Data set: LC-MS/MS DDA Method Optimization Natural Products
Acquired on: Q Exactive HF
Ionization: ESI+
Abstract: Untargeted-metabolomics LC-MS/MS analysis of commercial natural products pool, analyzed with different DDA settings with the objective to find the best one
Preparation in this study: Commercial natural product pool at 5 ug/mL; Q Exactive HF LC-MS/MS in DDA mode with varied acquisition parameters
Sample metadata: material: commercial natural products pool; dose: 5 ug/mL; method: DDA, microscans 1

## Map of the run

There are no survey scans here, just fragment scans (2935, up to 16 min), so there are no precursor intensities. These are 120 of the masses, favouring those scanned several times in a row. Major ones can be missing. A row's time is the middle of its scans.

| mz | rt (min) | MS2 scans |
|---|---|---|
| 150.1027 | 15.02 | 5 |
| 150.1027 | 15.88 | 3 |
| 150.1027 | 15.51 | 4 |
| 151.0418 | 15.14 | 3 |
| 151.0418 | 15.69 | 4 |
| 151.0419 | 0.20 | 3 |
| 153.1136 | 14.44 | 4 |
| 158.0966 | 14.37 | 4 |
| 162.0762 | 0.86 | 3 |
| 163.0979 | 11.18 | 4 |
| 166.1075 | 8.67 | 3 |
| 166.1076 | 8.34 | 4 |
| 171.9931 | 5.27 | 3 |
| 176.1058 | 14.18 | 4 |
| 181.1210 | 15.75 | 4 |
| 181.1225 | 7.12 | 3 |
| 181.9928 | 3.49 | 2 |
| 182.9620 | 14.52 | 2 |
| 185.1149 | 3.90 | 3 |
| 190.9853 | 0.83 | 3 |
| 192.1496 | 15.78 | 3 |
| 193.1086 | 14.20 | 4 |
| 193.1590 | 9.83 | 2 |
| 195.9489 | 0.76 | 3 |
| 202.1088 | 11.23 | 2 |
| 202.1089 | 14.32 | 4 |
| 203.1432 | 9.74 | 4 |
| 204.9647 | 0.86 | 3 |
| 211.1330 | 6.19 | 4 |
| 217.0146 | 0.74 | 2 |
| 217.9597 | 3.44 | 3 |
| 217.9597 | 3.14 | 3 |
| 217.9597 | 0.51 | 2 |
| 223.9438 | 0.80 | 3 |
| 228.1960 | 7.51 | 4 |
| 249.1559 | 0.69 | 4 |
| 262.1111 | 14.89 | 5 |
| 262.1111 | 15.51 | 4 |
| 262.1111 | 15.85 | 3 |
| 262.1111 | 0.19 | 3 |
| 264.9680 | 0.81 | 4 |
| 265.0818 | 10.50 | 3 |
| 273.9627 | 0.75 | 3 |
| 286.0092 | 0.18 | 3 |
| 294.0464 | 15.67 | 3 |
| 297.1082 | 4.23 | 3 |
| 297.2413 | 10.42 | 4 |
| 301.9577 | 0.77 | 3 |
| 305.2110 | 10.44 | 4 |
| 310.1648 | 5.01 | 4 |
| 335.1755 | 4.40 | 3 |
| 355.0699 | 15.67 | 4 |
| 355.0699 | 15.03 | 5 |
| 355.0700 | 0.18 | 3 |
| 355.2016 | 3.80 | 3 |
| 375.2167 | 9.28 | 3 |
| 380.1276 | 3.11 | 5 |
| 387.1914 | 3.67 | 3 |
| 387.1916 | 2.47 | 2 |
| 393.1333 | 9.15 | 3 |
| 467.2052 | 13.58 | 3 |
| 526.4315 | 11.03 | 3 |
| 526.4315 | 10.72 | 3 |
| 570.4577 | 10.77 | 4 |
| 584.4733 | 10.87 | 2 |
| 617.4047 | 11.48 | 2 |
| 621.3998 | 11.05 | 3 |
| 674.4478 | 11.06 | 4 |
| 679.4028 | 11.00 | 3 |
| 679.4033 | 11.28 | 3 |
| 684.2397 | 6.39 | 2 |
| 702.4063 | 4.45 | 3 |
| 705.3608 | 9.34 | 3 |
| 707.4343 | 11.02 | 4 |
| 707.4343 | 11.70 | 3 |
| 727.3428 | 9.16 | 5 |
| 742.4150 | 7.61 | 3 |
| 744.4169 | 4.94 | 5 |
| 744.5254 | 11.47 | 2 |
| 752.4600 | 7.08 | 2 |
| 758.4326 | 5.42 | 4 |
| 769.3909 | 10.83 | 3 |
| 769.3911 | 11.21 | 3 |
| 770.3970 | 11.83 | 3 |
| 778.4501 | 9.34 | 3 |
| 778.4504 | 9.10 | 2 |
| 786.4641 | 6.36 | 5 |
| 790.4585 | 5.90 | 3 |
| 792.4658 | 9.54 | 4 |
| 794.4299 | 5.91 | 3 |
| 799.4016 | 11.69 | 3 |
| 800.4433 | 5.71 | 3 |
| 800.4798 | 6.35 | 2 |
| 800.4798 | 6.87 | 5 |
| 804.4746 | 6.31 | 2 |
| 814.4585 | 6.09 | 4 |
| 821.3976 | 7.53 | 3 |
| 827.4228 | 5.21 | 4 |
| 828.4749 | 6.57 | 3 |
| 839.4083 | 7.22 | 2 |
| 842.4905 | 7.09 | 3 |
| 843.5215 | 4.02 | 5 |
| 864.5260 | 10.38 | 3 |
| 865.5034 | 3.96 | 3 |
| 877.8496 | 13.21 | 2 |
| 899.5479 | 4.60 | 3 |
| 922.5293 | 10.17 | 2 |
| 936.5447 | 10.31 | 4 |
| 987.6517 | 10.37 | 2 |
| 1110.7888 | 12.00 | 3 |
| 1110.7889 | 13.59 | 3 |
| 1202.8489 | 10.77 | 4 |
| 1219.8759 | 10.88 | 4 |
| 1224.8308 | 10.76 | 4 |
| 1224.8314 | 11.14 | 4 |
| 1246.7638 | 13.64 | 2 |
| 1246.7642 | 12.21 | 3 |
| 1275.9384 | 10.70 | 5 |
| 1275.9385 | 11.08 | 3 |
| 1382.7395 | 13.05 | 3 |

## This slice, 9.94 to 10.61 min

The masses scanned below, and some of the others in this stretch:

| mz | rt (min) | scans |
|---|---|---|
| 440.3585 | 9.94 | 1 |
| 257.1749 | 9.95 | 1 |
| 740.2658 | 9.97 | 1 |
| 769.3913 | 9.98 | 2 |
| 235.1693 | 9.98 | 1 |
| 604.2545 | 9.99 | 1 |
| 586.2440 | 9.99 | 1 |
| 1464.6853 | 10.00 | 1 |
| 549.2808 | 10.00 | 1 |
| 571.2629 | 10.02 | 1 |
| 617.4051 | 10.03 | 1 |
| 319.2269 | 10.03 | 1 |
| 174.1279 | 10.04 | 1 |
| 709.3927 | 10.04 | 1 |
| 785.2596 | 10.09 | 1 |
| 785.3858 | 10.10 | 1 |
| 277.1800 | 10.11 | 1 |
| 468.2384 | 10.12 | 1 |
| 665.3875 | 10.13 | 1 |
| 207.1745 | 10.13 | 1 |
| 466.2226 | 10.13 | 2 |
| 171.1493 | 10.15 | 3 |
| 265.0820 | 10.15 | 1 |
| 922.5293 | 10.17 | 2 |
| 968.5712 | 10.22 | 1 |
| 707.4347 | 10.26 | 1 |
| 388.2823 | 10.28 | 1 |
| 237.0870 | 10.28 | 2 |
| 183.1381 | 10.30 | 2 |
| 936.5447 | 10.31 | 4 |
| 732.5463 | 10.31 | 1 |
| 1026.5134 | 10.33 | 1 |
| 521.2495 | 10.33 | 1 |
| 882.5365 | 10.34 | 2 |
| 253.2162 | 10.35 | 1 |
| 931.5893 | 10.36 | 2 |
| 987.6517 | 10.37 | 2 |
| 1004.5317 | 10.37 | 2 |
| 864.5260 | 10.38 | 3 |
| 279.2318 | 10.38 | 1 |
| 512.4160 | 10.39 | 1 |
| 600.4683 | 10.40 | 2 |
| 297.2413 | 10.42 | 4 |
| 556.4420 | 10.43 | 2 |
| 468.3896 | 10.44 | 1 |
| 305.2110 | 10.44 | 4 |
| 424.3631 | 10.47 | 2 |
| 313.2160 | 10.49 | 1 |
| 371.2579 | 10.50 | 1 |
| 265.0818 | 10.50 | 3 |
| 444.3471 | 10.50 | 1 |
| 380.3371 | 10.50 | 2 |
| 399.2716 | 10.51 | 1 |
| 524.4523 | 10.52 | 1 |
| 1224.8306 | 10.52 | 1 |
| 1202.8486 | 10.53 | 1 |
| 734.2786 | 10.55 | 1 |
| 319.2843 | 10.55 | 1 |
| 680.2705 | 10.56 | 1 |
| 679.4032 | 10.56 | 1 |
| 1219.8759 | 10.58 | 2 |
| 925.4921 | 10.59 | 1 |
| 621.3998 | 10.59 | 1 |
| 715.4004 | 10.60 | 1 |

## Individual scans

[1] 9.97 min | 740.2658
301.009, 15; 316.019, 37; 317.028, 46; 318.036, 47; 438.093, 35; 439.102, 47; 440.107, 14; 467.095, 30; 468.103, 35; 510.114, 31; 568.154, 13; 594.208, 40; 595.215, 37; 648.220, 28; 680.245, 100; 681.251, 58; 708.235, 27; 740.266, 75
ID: Mass differences fit C2H4O2 to 680.245, C6H10O4 to 594.208. No formula scored well. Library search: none.

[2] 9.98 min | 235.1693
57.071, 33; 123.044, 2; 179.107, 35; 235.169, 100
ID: [M+H]+ of C15H22O2; best candidate, uncertain: 3,5-Ditert-butyl-4-hydroxybenzaldehyde, CC(C)(C)c1cc(C=O)cc(C(C)(C)C)c1O. Estimated probability 0.59.
Structure candidates for C15H22O2 [M+H]+, most likely first: 3,5-Ditert-butyl-4-hydroxybenzaldehyde, CC(C)(C)c1cc(C=O)cc(C(C)(C)C)c1O 0.59; 3,5-Di-tert-butylsalicylaldehyde, CC(C)(C)c1cc(C=O)c(O)c(C(C)(C)C)c1 0.06; something else 0.35
Peak assignments: 235.169 C15H23O2+ precursor; 179.107 C11H15O2+ loss of C4H8; 123.044 C7H7O2+ loss of C8H16; 57.071 C4H9+ loss of C11H14O2

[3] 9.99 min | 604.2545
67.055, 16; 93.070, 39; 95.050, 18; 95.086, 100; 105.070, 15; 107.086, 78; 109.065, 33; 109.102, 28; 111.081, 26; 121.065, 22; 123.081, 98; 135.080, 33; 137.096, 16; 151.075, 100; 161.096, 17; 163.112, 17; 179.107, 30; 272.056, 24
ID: Best ion formula, uncertain: C34H38NO9+. Estimated probability 0.59.
Structure candidates for C34H41NO11 [M+H-2H2O]+, most likely first: Demethyl-desacetyl-rifamycin S, CC1=CC=CC(C)C(O)C(C)C(O)C(C)C(O)C(C)C(O)C=COC2(C)Oc3c(C)c(O)c4c(c3C2=O)C(=O)C=C(NC1=O)C4=O 0.10; something else 0.90
Peak assignments: 272.056 C14H10NO5+; 179.107 C11H15O2+; 163.112 C11H15O+; 161.096 C11H13O+; 151.075 C9H11O2+; 137.096 C9H13O+; 135.080 C9H11O+; 123.081 C8H11O+; 121.065 C8H9O+; 111.081 C7H11O+; 109.102 C8H13+; 109.065 C7H9O+; 107.086 C8H11+; 105.070 C8H9+; 95.086 C7H11+; 95.050 C6H7O+; 93.070 C7H9+; 67.055 C5H7+

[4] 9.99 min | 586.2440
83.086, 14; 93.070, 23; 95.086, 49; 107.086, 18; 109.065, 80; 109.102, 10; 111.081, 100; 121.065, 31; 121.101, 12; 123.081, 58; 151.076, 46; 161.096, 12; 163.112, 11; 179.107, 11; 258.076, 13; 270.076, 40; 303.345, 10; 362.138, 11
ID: Formula candidates: C34H36NO8+, score 0.77. Top candidate: [M+H]+ of C34H35NO8. Under C34H36NO8+: assigned product ions: 270.076 C15H12NO4+, 258.076 C14H12NO4+, 179.107 C11H15O2+, 163.112 C11H15O+, 161.096 C11H13O+, 151.076 C9H11O2+, 123.081 C8H11O+, 121.101 C9H13+, 121.065 C8H9O+, 111.081 C7H11O+, 109.102 C8H13+, 109.065 C7H9O+, 107.086 C8H11+, 95.086 C7H11+, 93.070 C7H9+, 83.086 C6H11+. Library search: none.

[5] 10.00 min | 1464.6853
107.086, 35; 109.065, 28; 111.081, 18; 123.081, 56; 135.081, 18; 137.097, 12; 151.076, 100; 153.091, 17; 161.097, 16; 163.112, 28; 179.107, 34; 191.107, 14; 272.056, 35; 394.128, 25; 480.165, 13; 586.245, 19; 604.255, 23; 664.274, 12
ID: By mass alone: 163.112 C11H15O+, 151.076 C9H11O2+, 137.097 C9H13O+, 135.081 C9H11O+, 123.081 C8H11O+, 111.081 C7H11O+, 109.065 C7H9O+, 107.086 C8H11+. No formula scored well. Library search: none.

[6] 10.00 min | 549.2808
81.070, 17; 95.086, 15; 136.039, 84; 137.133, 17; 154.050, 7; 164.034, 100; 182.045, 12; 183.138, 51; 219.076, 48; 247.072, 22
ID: Putatively Antimycin A (C28H40N2O9, [M+H]+): CCCCCCC1C(=O)OC(C)C(NC(=O)c2cccc(NC=O)c2O)C(=O)OC(C)C1OC(=O)CC(C)C. Belongs to Organic acids and derivatives > Carboxylic acids and derivatives.
Peak assignments: 247.072 C12H11N2O4+; 219.076 C11H11N2O3+; 183.138 C11H19O2+; 182.045 C8H8NO4+; 164.034 C8H6NO3+ from *C(=O)c1cccc(NC=O)c1O; 154.050 C7H8NO3+; 137.133 C10H17+; 136.039 C7H6NO2+ from *c1cccc(NC=O)c1O; 95.086 C7H11+; 81.070 C6H9+

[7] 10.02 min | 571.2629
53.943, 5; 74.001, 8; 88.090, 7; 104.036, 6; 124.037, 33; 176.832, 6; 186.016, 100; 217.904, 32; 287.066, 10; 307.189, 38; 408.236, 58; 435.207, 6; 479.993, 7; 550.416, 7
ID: Elutes with scan 6, and together they fit one molecule, C28H40N2O9, as [M+H]+ there and [M+Na]+ here. [M+Na]+ of C28H40N2O9; best candidate, uncertain: Antimycin A, CCCCCCC1C(=O)OC(C)C(NC(=O)c2cccc(NC=O)c2O)C(=O)OC(C)C1OC(=O)CC(C)C. Estimated probability 0.62. Class: Benzene and substituted derivatives.
Structure candidates for C28H40N2O9 [M+Na]+, most likely first: Antimycin A, CCCCCCC1C(=O)OC(C)C(NC(=O)c2cccc(NC=O)c2O)C(=O)OC(C)C1OC(=O)CC(C)C 0.62; Antimycin A1a, CCCCCCC1C(=O)OC(C)C(NC(=O)c2cccc(NC=O)c2O)C(=O)OC(C)C1OC(=O)C(C)CC 0.14; CCCCCCC1C(=O)OC(C)C(NC(=O)c2cccc(NC=O)c2O)C(=O)OC(C)C1C(C)(CC)C(=O)O 0.03; something else 0.21
Peak assignments: 408.236 C20H35NNaO6+ loss of C8H5NO3; 307.189 C16H28NaO4+; 287.066 C14H11N2O5+; 186.016 C8H5NNaO3+; 124.037 C4H7NNaO2+; 74.001 C3HNNa+

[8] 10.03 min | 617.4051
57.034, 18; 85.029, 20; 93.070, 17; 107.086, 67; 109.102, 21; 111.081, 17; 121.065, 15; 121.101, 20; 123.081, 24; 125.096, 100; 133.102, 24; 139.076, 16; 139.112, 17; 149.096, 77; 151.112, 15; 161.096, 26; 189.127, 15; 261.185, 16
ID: Best ion formula, uncertain: C36H57O8+. Estimated probability 0.58.
Peak assignments: 261.185 C17H25O2+; 189.127 C13H17O+; 161.096 C11H13O+; 151.112 C10H15O+; 149.096 C10H13O+; 139.112 C9H15O+; 139.076 C8H11O2+; 133.102 C10H13+; 125.096 C8H13O+; 123.081 C8H11O+; 121.101 C9H13+; 121.065 C8H9O+; 111.081 C7H11O+; 109.102 C8H13+; 107.086 C8H11+; 93.070 C7H9+; 85.029 C4H5O2+; 57.034 C3H5O+

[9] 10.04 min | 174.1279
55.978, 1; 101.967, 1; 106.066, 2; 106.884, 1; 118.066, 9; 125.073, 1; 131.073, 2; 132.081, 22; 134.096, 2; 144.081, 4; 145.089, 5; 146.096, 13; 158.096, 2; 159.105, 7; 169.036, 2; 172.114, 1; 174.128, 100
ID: Likely 2,2,4-Trimethyl-1,2-dihydroquinoline, CC1=CC(C)(C)Nc2ccccc21 or a close isomer (C12H15N, [M+H]+). Estimated probability 0.71. Class: Quinolines and derivatives.
Structure candidates for C12H15N [M+H]+, most likely first: 2,2,4-Trimethyl-1,2-dihydroquinoline, CC1=CC(C)(C)Nc2ccccc21 0.47; something else 0.53
Peak assignments: 174.128 C12H16N+ precursor; 159.105 C11H13N+•; 158.096 C11H12N+ loss of CH4; 146.096 C10H12N+ loss of C2H4; 145.089 C10H11N+•; 144.081 C10H10N+ loss of C2H6; 134.096 C9H12N+ loss of C3H4; 132.081 C9H10N+ loss of C3H6; 118.066 C8H8N+ loss of C4H8; 106.066 C7H8N+ loss of C5H8

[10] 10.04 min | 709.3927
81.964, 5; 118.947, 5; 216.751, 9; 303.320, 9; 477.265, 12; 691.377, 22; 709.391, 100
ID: Best ion formula, uncertain: C39H58NaO10+. This scan alone may not settle the call.

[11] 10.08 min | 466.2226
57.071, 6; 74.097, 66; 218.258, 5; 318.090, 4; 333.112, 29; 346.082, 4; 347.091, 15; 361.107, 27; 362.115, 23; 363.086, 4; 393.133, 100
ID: Likely formula C27H31NO6 ([M+H]+, ion C27H32NO6+). Estimated probability 0.89.
Peak assignments: 393.133 C23H21O6+ loss of C4H11N; 362.115 C22H18O5+•; 333.112 C21H17O4+ loss of C6H15NO2; 74.097 C4H12N+; 57.071 C4H9+

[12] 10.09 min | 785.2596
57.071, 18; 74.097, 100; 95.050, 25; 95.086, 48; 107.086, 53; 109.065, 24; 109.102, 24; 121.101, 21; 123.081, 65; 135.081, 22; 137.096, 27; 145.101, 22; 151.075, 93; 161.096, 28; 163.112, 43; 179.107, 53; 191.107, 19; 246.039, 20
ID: Best ion formula, uncertain: C46H41O12+. Another ion of the same compound would help confirm this. Estimated probability 0.57.
Peak assignments: 191.107 C12H15O2+; 179.107 C11H15O2+; 163.112 C11H15O+; 161.096 C11H13O+; 151.075 C9H11O2+; 145.101 C11H13+; 137.096 C9H13O+; 135.081 C9H11O+; 123.081 C8H11O+; 121.101 C9H13+; 109.102 C8H13+; 109.065 C7H9O+; 107.086 C8H11+; 95.086 C7H11+; 95.050 C6H7O+; 57.071 C4H9+

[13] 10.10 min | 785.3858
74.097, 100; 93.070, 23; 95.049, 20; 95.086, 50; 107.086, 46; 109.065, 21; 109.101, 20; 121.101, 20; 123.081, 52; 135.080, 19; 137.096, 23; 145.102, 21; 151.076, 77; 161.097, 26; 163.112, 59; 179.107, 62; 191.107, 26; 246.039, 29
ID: Tentatively COC1C=COC2(C)Oc3c(C)c(O)c4c(O)c(c(CN(C)CCO)c(O)c4c3C2=O)NC(=O)C(C)=CC=CC(C)C(O)C(C)C(O)C(C)C(OC(C)=O)C1C or a related isomer (C41H56N2O13, [M+H]+). Estimated probability 0.51.
Peak assignments: 191.107 C12H15O2+; 179.107 C11H15O2+; 163.112 C11H15O+; 161.097 C11H13O+; 151.076 C9H11O2+; 145.102 C11H13+; 137.096 C9H13O+; 135.080 C9H11O+; 123.081 C8H11O+; 121.101 C9H13+; 109.101 C8H13+; 109.065 C7H9O+; 107.086 C8H11+; 95.086 C7H11+; 95.049 C6H7O+; 93.070 C7H9+; 74.097 C4H12N+

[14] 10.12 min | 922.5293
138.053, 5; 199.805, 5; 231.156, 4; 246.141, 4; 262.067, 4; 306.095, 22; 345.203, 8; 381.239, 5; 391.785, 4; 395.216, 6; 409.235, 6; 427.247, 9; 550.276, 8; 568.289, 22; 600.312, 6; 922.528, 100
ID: Tentatively COC1CC2CCC(C)C(O)(O2)C(=O)C(=O)N2CCCC2C(=O)OC(C(C)CC2CCC(O)C(OC)C2)CC(=O)C(C)C=C(C)C(O)C(OC)C(=O)C(C)CC(C)C=CC=CC=C1C or a related isomer (C50H77NO13, [M+Na]+). Estimated probability 0.50.
Structure candidates for C50H77NO13 [M+Na]+, most likely first: COC1CC2CCC(C)C(O)(O2)C(=O)C(=O)N2CCCC2C(=O)OC(C(C)CC2CCC(O)C(OC)C2)CC(=O)C(C)C=C(C)C(O)C(OC)C(=O)C(C)CC(C)C=CC=CC=C1C 0.16; COC1CC(CC(C)C2CC(=O)C(C)C=C(C)C(O)C(OC)C(=O)C(C)CC(C)C=CC=CC=C(C)C(O)CC3CCC(C)C(O)(O3)C(=O)C(=O)N3CCCCC3C(=O)O2)CCC1O 0.12; COC1CC2CCC(C)C(O)(O2)C(=O)C(=O)N2CCCCC2C(=O)OC(C(C)CC2CCC(O)C(O)C2)CC(=O)C(C)=CC(C)C(O)C(OC)C(=O)C(C)CC(C)C=CC=CC=C1C 0.07; COC1CC2CCC(C)C(O)(O2)C(=O)C(=O)N2CCCCC2C(=O)OC(C(C)CC2CCC(O)C(OC)C2)CC(=O)C(C)C=C(C)C(O)C(O)C(=O)C(C)CC(C)C=CC=CC=C1C 0.06; something else 0.59
Peak assignments: 922.528 C50H77NNaO13+ precursor; 600.312 C28H49NaO12+•; 568.289 C30H43NNaO8+; 550.276 C27H43NaO10+•; 427.247 C24H36NaO5+; 409.235 C24H34NaO4+; 306.095 C13H17NNaO6+; 246.141 C19H18+•; 138.053 C5H9NNaO2+

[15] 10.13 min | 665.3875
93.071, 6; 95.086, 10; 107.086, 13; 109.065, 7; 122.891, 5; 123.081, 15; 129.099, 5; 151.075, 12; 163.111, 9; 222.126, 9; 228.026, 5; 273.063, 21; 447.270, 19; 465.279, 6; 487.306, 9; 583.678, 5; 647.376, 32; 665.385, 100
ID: Likely formula C34H58O11 ([M+Na]+, ion C34H58NaO11+). Estimated probability 0.82.
Structure candidates for C34H58O11 [M+Na]+, most likely first: 3-O-Demethylmonensin B, CC1CC(C)C(O)(CO)OC1C1CC(C)C(C2(C)CCC(C3(C)CCC4(CC(O)C(C)C(C(C)C(O)C(C)C(=O)O)O4)O3)O2)O1 0.07; 2-Demethylmonensin B, COC(CC(=O)O)C(C)C1OC2(CCC(C)(C3CCC(C)(C4OC(C5OC(O)(CO)C(C)CC5C)CC4C)O3)O2)CC(O)C1C 0.03; something else 0.90
Peak assignments: 665.385 C34H58NaO11+ precursor; 647.376 C34H56NaO10+ loss of H2O; 228.026 C9H8O7+•; 222.126 C13H18O3+•; 163.111 C11H15O+; 151.075 C9H11O2+; 123.081 C8H11O+; 109.065 C7H9O+; 107.086 C8H11+; 95.086 C7H11+; 93.071 C7H9+

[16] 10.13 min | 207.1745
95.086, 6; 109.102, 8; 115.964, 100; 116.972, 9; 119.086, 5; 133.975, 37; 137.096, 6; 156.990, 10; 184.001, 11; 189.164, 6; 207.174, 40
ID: Likely formula C14H22O ([M+H]+, ion C14H23O+). Much of the strong signal is not assigned to this ion.

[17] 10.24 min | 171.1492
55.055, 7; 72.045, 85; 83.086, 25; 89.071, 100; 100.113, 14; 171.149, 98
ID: Likely formula C9H18N2O ([M+H]+, ion C9H19N2O+). Estimated probability 0.90.
Structure candidates for C9H18N2O [M+H]+, most likely first: 3-Cyclohexyl-1,1-dimethylurea, CN(C)C(=O)NC1CCCCC1 0.15; something else 0.85
Peak assignments: 171.149 C9H19N2O+ precursor; 100.113 C6H14N+ loss of C3H5NO; 89.071 C3H9N2O+ loss of C6H10; 83.086 C6H11+ loss of C3H8N2O; 72.045 C3H6NO+ loss of C6H13N; 55.055 C4H7+ loss of C5H12N2O

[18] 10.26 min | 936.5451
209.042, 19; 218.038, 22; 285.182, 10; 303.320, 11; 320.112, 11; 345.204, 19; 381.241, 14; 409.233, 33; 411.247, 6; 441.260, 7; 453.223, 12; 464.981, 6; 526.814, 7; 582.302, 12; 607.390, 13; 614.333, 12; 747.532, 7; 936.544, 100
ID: Ion formula C51H79NNaO13+; adduct and structure open. This scan alone may not settle the call. Estimated probability 0.98.
Peak assignments: 936.544 C51H79NNaO13+ precursor; 747.532 C49H72NaO4+ loss of C2H7NO9; 614.333 C34H48NO9+; 582.302 C28H47NaO11+•; 453.223 C34H29O+; 381.241 C23H34NaO3+; 345.204 C19H30NaO4+; 285.182 C17H26NaO2+; 209.042 C8H10NaO5+

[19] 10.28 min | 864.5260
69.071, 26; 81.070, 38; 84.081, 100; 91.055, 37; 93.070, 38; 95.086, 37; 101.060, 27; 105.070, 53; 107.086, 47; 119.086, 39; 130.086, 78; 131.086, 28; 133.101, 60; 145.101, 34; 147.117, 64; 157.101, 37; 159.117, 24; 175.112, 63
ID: Best ion formula, uncertain: C50H74NO11+. Estimated probability 0.69.
Structure candidates for C50H77NO13 [M+H-2H2O]+, most likely first: COC1CC(CC(C)C2CC(=O)C(C)C=C(C)C(O)C(OC)C(=O)C(C)CC(C)C=CC=CC=C(C)C(O)CC3CCC(C)C(O)(O3)C(=O)C(=O)N3CCCCC3C(=O)O2)CCC1O 0.17; 41-O-demethylrapamycin, COC1CC2CCC(C)C(O)(O2)C(=O)C(=O)N2CCCCC2C(=O)OC(C(C)CC2CCC(O)C(O)C2)CC(=O)C(C)C=C(C)C(O)C(OC)C(=O)C(C)CC(C)C=CC=CC=C1C 0.03; something else 0.80
Peak assignments: 175.112 C12H15O+; 159.117 C12H15+; 157.101 C12H13+; 147.117 C11H15+; 145.101 C11H13+; 133.101 C10H13+; 131.086 C10H11+; 130.086 C6H12NO2+; 119.086 C9H11+; 107.086 C8H11+; 105.070 C8H9+; 101.060 C5H9O2+; 95.086 C7H11+; 93.070 C7H9+; 91.055 C7H7+; 84.081 C5H10N+; 81.070 C6H9+; 69.071 C5H9+

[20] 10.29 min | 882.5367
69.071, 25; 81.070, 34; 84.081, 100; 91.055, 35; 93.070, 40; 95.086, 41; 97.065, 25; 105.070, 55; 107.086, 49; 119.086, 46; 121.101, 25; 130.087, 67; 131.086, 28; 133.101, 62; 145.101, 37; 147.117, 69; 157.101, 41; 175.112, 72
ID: Best ion formula, uncertain: C50H76NO12+. Estimated probability 0.81.
Structure candidates, most likely first: COC1CC(CC(C)C2CC(=O)C(C)=CC(C)C(O)C(OC)C(=O)C(C)CC(C)C=CC=CC=C(C)C(O)CC3CCC(C)C(O)(O3)C(=O)C(=O)N3CCCCC3C(=O)O2)CCC1O as [M+H-H2O]+ 0.18; COC1CC(CC(C)C2CC(=O)C(C)C=C(C)C(O)C(OC)C(=O)C(C)CC(C)C=CC=CC=C(C)C=CC3CCC(C)C(O)(O3)C(=O)C(=O)N3CCCCC3C(=O)O2)CCC1O as [M+H]+ 0.05; 41-O-demethylrapamycin, COC1CC2CCC(C)C(O)(O2)C(=O)C(=O)N2CCCCC2C(=O)OC(C(C)CC2CCC(O)C(O)C2)CC(=O)C(C)C=C(C)C(O)C(OC)C(=O)C(C)CC(C)C=CC=CC=C1C as [M+H-H2O]+ 0.03; something else 0.74
Peak assignments: 175.112 C12H15O+; 157.101 C12H13+; 147.117 C11H15+; 145.101 C11H13+; 133.101 C10H13+; 131.086 C10H11+; 130.087 C6H12NO2+; 121.101 C9H13+; 119.086 C9H11+; 107.086 C8H11+; 105.070 C8H9+; 97.065 C6H9O+; 95.086 C7H11+; 93.070 C7H9+; 91.055 C7H7+; 84.081 C5H10N+; 81.070 C6H9+; 69.071 C5H9+

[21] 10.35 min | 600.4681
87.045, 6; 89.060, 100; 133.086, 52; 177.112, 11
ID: Likely Polidocanol, CCCCCCCCCCCCOCCOCCOCCOCCOCCOCCOCCOCCOCCO or a close isomer (C30H62O10, [M+NH4]+). Estimated probability 0.86. Class: Organooxygen compounds.
Peak assignments: 177.112 C8H17O4+; 133.086 C6H13O3+; 89.060 C4H9O2+; 87.045 C4H7O2+

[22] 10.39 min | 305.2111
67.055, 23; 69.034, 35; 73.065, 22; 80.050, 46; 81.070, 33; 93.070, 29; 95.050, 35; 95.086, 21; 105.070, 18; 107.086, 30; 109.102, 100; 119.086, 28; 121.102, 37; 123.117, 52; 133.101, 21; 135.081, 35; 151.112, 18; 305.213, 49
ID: Likely formula C19H28O3 ([M+H]+, ion C19H29O3+). Estimated probability 0.76.
Peak assignments: 305.213 C19H29O3+ precursor; 151.112 C10H15O+ loss of C9H14O2; 135.081 C9H11O+ loss of C10H18O2; 133.101 C10H13+ loss of C9H16O3; 123.117 C9H15+ loss of C10H14O3; 121.102 C9H13+ loss of C10H16O3; 119.086 C9H11+ loss of C10H18O3; 109.102 C8H13+ loss of C11H16O3; 107.086 C8H11+ loss of C11H18O3; 105.070 C8H9+; 95.086 C7H11+; 95.050 C6H7O+; 93.070 C7H9+; 81.070 C6H9+; 73.065 C4H9O+; 69.034 C4H5O+; 67.055 C5H7+

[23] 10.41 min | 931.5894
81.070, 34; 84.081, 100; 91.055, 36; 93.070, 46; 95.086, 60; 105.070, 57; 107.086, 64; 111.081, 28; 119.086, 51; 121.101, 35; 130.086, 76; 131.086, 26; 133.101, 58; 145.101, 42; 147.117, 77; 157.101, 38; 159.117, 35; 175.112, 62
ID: Likely Rapamycin, COC1CC2CCC(C)C(O)(O2)C(=O)C(=O)N2CCCCC2C(=O)OC(C(C)CC2CCC(O)C(OC)C2)CC(=O)C(C)C=C(C)C(O)C(OC)C(=O)C(C)CC(C)C=CC=CC=C1C (C51H79NO13, [M+NH4]+). Estimated probability 0.78. Class: Peptidomimetics.
Structure candidates for C51H79NO13 [M+NH4]+, most likely first: Rapamycin, COC1CC2CCC(C)C(O)(O2)C(=O)C(=O)N2CCCCC2C(=O)OC(C(C)CC2CCC(O)C(OC)C2)CC(=O)C(C)C=C(C)C(O)C(OC)C(=O)C(C)CC(C)C=CC=CC=C1C 0.78; Seco Rapamycin, COC(CC1CCC(C)C(O)(C(=O)C(=O)N2CCCCC2C(=O)O)O1)C(C)=CC=CC=CC(C)CC(C)C(=O)C(OC)C(O)C(C)=CC(C)C(=O)C=CC(C)CC1CCC(O)C(OC)C1 0.04; something else 0.18
Peak assignments: 175.112 C12H15O+; 159.117 C12H15+; 157.101 C12H13+; 147.117 C11H15+; 145.101 C11H13+; 133.101 C10H13+; 131.086 C10H11+; 130.086 C6H12NO2+; 121.101 C9H13+; 119.086 C9H11+; 111.081 C7H11O+; 107.086 C8H11+; 105.070 C8H9+; 95.086 C7H11+; 93.070 C7H9+; 91.055 C7H7+; 84.081 C5H10N+ tetrahydropyridinium (piperidine type); 81.070 C6H9+

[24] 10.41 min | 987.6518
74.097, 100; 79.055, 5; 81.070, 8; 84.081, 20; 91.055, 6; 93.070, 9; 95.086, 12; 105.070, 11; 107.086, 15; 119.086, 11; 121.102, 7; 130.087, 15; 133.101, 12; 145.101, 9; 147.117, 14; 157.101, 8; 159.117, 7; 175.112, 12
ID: Tentatively CCOC1CCC(CC(C)C2CC(=O)C(C)C=C(C)C(OCC)C(OC)C(=O)C(C)CC(C)C=CC=CC=C(C)C(OC)CC3CCC(C)C(O)(O3)C(=O)C(=O)N3CCCCC3C(=O)O2)CC1OC or a related isomer (C55H87NO13, [M+NH4]+). Estimated probability 0.52.
Structure candidates for C55H87NO13 [M+NH4]+, most likely first: CCCCOC1CCC(CC(C)C2CC(=O)C(C)C=C(C)C(O)C(OC)C(=O)C(C)CC(C)C=CC=CC=C(C)C(OC)CC3CCC(C)C(O)(O3)C(=O)C(=O)N3CCCCC3C(=O)O2)CC1OC 0.06; CCOC1CCC(CC(C)C2CC(=O)C(C)C=C(C)C(OCC)C(OC)C(=O)C(C)CC(C)C=CC=CC=C(C)C(OC)CC3CCC(C)C(O)(O3)C(=O)C(=O)N3CCCCC3C(=O)O2)CC1OC 0.06; C=C1C(C)CC(C)C=CC=CC=C(C)C(OC)CC2CCC(C)C(O)(O2)C(=O)C(=O)N2CCCCC2C(=O)OC(C(C)CC2CCC(OCCOC)C(OC)C2)CC(=O)C(C)C=C(C)C(O)C1OC 0.05; CCCOC1CCC(CC(C)C2CC(=O)C(C)C=C(C)C(OC)C(OC)C(=O)C(C)CC(C)C=CC=CC=C(C)C(OC)CC3CCC(C)C(O)(O3)C(=O)C(=O)N3CCCCC3C(=O)O2)CC1OC 0.04; something else 0.79
Peak assignments: 175.112 C12H15O+; 159.117 C12H15+; 157.101 C12H13+; 147.117 C11H15+; 145.101 C11H13+; 133.101 C10H13+; 130.087 C6H12NO2+; 121.102 C9H13+; 119.086 C9H11+; 107.086 C8H11+; 105.070 C8H9+; 95.086 C7H11+; 93.070 C7H9+; 91.055 C7H7+; 84.081 C5H10N+; 81.070 C6H9+; 79.055 C6H7+; 74.097 C4H12N+

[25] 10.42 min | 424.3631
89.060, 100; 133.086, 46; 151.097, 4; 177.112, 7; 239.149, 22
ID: Likely Laureth-5, CCCCCCCCCCCCOCCOCCOCCOCCOCCO or a close isomer (C22H46O6, [M+NH4]+). Estimated probability 0.77. Class: Organooxygen compounds.
Structure candidates for C22H46O6 [M+NH4]+, most likely first: Laureth-5, CCCCCCCCCCCCOCCOCCOCCOCCOCCO 0.49; CCCCCCCCCCC(C)OCCOCCOCCOCCOCCO 0.17; CCCCCCCCCC(CC)OCCOCCOCCOCCOCCO 0.09; CCCCCCCC(CCCC)OCCOCCOCCOCCOCCO 0.04; something else 0.21
Peak assignments: 239.149 C10H23O6+ loss of C12H27N; 151.097 C6H15O4+

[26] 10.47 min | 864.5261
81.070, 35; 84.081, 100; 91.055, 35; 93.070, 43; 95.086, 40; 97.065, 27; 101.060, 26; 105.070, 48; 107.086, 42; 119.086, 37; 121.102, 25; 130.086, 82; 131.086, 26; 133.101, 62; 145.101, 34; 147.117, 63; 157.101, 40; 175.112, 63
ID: Best ion formula, uncertain: C50H74NO11+. Estimated probability 0.69.
Structure candidates for C50H77NO13 [M+H-2H2O]+, most likely first: COC1CC(CC(C)C2CC(=O)C(C)C=C(C)C(O)C(OC)C(=O)C(C)CC(C)C=CC=CC=C(C)C(O)CC3CCC(C)C(O)(O3)C(=O)C(=O)N3CCCCC3C(=O)O2)CCC1O 0.17; 41-O-demethylrapamycin, COC1CC2CCC(C)C(O)(O2)C(=O)C(=O)N2CCCCC2C(=O)OC(C(C)CC2CCC(O)C(O)C2)CC(=O)C(C)C=C(C)C(O)C(OC)C(=O)C(C)CC(C)C=CC=CC=C1C 0.03; something else 0.80
Peak assignments: 175.112 C12H15O+; 157.101 C12H13+; 147.117 C11H15+; 145.101 C11H13+; 133.101 C10H13+; 131.086 C10H11+; 130.086 C6H12NO2+; 121.102 C9H13+; 119.086 C9H11+; 107.086 C8H11+; 105.070 C8H9+; 101.060 C5H9O2+; 97.065 C6H9O+; 95.086 C7H11+; 93.070 C7H9+; 91.055 C7H7+; 84.081 C5H10N+; 81.070 C6H9+

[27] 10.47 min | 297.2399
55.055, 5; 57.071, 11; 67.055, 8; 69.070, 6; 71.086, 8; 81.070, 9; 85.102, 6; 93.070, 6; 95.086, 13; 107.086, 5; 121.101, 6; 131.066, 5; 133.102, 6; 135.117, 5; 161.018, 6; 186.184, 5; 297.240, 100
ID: Likely 2-(2-dodecoxyethoxy)ethanol, CCCCCCCCCCCCOCCOCCO or a close isomer (C16H34O3, [M+Na]+). Estimated probability 0.71. Class: Organooxygen compounds. Another ion of the same compound would help confirm this.
Peak assignments: 297.240 C16H34NaO3+ precursor; 135.117 C10H15+; 121.101 C9H13+; 107.086 C8H11+; 95.086 C7H11+; 93.070 C7H9+; 85.102 C6H13+; 81.070 C6H9+; 71.086 C5H11+; 69.070 C5H9+; 67.055 C5H7+; 57.071 C4H9+; 55.055 C4H7+

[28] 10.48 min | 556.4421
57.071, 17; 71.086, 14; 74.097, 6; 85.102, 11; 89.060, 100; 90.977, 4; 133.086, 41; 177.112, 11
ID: Likely Octaethylene glycol monododecyl ether, CCCCCCCCCCCCOCCOCCOCCOCCOCCOCCOCCOCCO or a close isomer (C28H58O9, [M+NH4]+). Estimated probability 0.70. Class: Organooxygen compounds.
Peak assignments: 177.112 C8H17O4+; 133.086 C6H13O3+; 89.060 C4H9O2+; 85.102 C6H13+; 71.086 C5H11+; 57.071 C4H9+

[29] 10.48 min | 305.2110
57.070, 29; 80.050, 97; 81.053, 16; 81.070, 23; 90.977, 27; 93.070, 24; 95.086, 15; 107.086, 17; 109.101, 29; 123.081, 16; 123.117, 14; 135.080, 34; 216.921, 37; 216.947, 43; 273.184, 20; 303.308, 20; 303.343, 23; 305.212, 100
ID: Best ion formula, uncertain: C19H29O3+.

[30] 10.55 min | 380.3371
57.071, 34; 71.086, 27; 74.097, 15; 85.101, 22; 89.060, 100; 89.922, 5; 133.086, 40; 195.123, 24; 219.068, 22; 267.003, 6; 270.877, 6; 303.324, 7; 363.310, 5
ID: Likely 3,6,9,12-Tetraoxatetracosan-1-ol, CCCCCCCCCCCCOCCOCCOCCOCCO or a close isomer (C20H42O5, [M+NH4]+). Estimated probability 0.78. Class: Organooxygen compounds.
Peak assignments: 195.123 C8H19O5+ loss of C12H27N; 85.101 C6H13+; 71.086 C5H11+; 57.071 C4H9+

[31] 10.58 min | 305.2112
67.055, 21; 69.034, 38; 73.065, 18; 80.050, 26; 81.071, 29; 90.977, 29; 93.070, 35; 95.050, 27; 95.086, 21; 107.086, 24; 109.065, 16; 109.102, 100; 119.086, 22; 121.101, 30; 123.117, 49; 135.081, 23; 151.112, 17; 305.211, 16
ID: Likely formula C19H28O3 ([M+H]+, ion C19H29O3+). Estimated probability 0.76.
Peak assignments: 305.211 C19H29O3+ precursor; 151.112 C10H15O+ loss of C9H14O2; 135.081 C9H11O+ loss of C10H18O2; 123.117 C9H15+ loss of C10H14O3; 121.101 C9H13+ loss of C10H16O3; 119.086 C9H11+ loss of C10H18O3; 109.102 C8H13+ loss of C11H16O3; 109.065 C7H9O+ loss of C12H20O2; 107.086 C8H11+ loss of C11H18O3; 95.086 C7H11+; 95.050 C6H7O+; 93.070 C7H9+; 81.071 C6H9+; 73.065 C4H9O+; 69.034 C4H5O+; 67.055 C5H7+

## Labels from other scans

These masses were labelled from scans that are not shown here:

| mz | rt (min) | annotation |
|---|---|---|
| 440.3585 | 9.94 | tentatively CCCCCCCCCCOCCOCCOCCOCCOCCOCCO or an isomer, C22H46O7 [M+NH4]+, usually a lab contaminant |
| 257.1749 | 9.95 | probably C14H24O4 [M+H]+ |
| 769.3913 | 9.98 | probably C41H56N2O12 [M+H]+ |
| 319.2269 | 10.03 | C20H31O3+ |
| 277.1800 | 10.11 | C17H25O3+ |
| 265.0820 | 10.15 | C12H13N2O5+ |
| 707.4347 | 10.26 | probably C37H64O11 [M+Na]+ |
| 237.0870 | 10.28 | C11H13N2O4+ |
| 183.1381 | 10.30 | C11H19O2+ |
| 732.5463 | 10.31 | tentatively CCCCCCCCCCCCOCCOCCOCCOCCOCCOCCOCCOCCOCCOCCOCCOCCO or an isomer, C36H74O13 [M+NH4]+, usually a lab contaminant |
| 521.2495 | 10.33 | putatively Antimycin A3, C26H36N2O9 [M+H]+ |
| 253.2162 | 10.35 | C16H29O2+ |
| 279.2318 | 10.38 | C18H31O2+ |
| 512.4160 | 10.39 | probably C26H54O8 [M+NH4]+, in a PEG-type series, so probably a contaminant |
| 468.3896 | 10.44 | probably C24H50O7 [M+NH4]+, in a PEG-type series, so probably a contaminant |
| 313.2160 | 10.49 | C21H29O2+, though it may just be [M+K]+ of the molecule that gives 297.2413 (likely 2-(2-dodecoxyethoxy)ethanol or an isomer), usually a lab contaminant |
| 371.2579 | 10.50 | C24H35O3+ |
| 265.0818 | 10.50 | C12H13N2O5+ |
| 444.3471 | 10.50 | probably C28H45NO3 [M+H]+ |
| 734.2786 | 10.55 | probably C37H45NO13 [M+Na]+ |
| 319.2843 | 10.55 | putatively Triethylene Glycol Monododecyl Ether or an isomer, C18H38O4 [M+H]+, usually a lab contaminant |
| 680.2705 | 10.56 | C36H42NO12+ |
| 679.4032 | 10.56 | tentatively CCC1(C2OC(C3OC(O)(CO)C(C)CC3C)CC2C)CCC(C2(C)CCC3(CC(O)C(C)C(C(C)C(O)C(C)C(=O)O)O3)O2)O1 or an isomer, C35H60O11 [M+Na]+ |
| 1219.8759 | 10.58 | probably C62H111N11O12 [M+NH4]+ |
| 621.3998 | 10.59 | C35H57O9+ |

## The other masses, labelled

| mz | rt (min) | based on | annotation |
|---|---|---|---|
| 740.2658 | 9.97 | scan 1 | not assigned |
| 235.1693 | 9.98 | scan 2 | tentatively 3,5-Ditert-butyl-4-hydroxybenzaldehyde, C15H22O2 [M+H]+, usually a lab contaminant |
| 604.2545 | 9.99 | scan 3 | tentatively C34H38NO9+ |
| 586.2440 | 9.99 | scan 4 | not assigned |
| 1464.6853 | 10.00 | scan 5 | not assigned |
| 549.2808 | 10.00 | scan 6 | putatively Antimycin A, C28H40N2O9 [M+H]+ |
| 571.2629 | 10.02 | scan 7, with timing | probably [M+Na]+ of the molecule that gives 549.2808 (putatively Antimycin A) |
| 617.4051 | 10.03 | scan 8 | tentatively C36H57O8+ |
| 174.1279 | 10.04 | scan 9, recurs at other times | likely 2,2,4-Trimethyl-1,2-dihydroquinoline or an isomer, C12H15N [M+H]+, usually a lab contaminant (perhaps background, or a peak's tail) |
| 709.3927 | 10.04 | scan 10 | tentatively C39H58NaO10+ |
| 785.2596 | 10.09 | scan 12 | tentatively C46H41O12+ |
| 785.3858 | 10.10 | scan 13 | tentatively COC1C=COC2(C)Oc3c(C)c(O)c4c(O)c(c(CN(C)CCO)c(O)c4c3C2=O)NC(=O)C(C)=CC=CC(C)C(O)C(C)C(O)C(C)C(OC(C)=O)C1C or an isomer, C41H56N2O13 [M+H]+ |
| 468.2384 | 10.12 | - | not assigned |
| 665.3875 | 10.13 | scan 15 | probably C34H58O11 [M+Na]+ |
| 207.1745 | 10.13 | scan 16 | probably C14H22O [M+H]+ (the spectrum may be mixed) |
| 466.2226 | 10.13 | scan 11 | probably C27H31NO6 [M+H]+ |
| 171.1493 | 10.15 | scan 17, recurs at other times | probably C9H18N2O [M+H]+ (perhaps background, or a peak's tail) |
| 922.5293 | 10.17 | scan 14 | tentatively COC1CC2CCC(C)C(O)(O2)C(=O)C(=O)N2CCCC2C(=O)OC(C(C)CC2CCC(O)C(OC)C2)CC(=O)C(C)C=C(C)C(O)C(OC)C(=O)C(C)CC(C)C=CC=CC=C1C or an isomer, C50H77NO13 [M+Na]+ |
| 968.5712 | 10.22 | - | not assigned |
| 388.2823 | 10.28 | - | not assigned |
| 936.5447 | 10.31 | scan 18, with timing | probably [M+Na]+ of the molecule that gives 931.5893 (likely Rapamycin) |
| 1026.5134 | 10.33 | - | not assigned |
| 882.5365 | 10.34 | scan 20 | tentatively C50H76NO12+ |
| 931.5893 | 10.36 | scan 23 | likely Rapamycin, C51H79NO13 [M+NH4]+ |
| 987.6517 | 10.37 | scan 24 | tentatively CCOC1CCC(CC(C)C2CC(=O)C(C)C=C(C)C(OCC)C(OC)C(=O)C(C)CC(C)C=CC=CC=C(C)C(OC)CC3CCC(C)C(O)(O3)C(=O)C(=O)N3CCCCC3C(=O)O2)CC1OC or an isomer, C55H87NO13 [M+NH4]+ |
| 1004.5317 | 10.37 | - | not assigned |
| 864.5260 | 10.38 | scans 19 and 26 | tentatively C50H74NO11+ |
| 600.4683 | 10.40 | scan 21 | likely Polidocanol or an isomer, C30H62O10 [M+NH4]+, usually a lab contaminant |
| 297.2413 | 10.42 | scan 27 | likely 2-(2-dodecoxyethoxy)ethanol or an isomer, C16H34O3 [M+Na]+, usually a lab contaminant |
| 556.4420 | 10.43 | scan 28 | likely Octaethylene glycol monododecyl ether or an isomer, C28H58O9 [M+NH4]+, usually a lab contaminant |
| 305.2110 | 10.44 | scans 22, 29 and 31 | probably C19H28O3 [M+H]+ |
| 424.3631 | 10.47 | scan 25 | likely Laureth-5 or an isomer, C22H46O6 [M+NH4]+, usually a lab contaminant |
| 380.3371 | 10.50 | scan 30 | likely 3,6,9,12-Tetraoxatetracosan-1-ol or an isomer, C20H42O5 [M+NH4]+, usually a lab contaminant |
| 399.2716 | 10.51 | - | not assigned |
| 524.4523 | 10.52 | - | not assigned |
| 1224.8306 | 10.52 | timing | probably [M+Na]+ of the molecule that gives 1219.8759 (C62H111N11O12) |
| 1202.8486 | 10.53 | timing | probably [M+H]+ of the molecule that gives 1219.8759 (C62H111N11O12) |
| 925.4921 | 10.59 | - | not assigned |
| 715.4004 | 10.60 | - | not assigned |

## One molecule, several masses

- At 10.00 min, 2 masses probably come from one molecule, putatively Antimycin A (C28H40N2O9): 549.2808 [M+H]+ and 571.2629 [M+Na]+.
- At 10.36 min, 2 masses probably come from one molecule, likely Rapamycin (C51H79NO13): 931.5893 [M+NH4]+ and 936.5447 [M+Na]+.
- At 10.58 min, 3 masses probably come from one molecule, C62H111N11O12: 1219.8759 [M+NH4]+, 1202.8486 [M+H]+ and 1224.8306 [M+Na]+.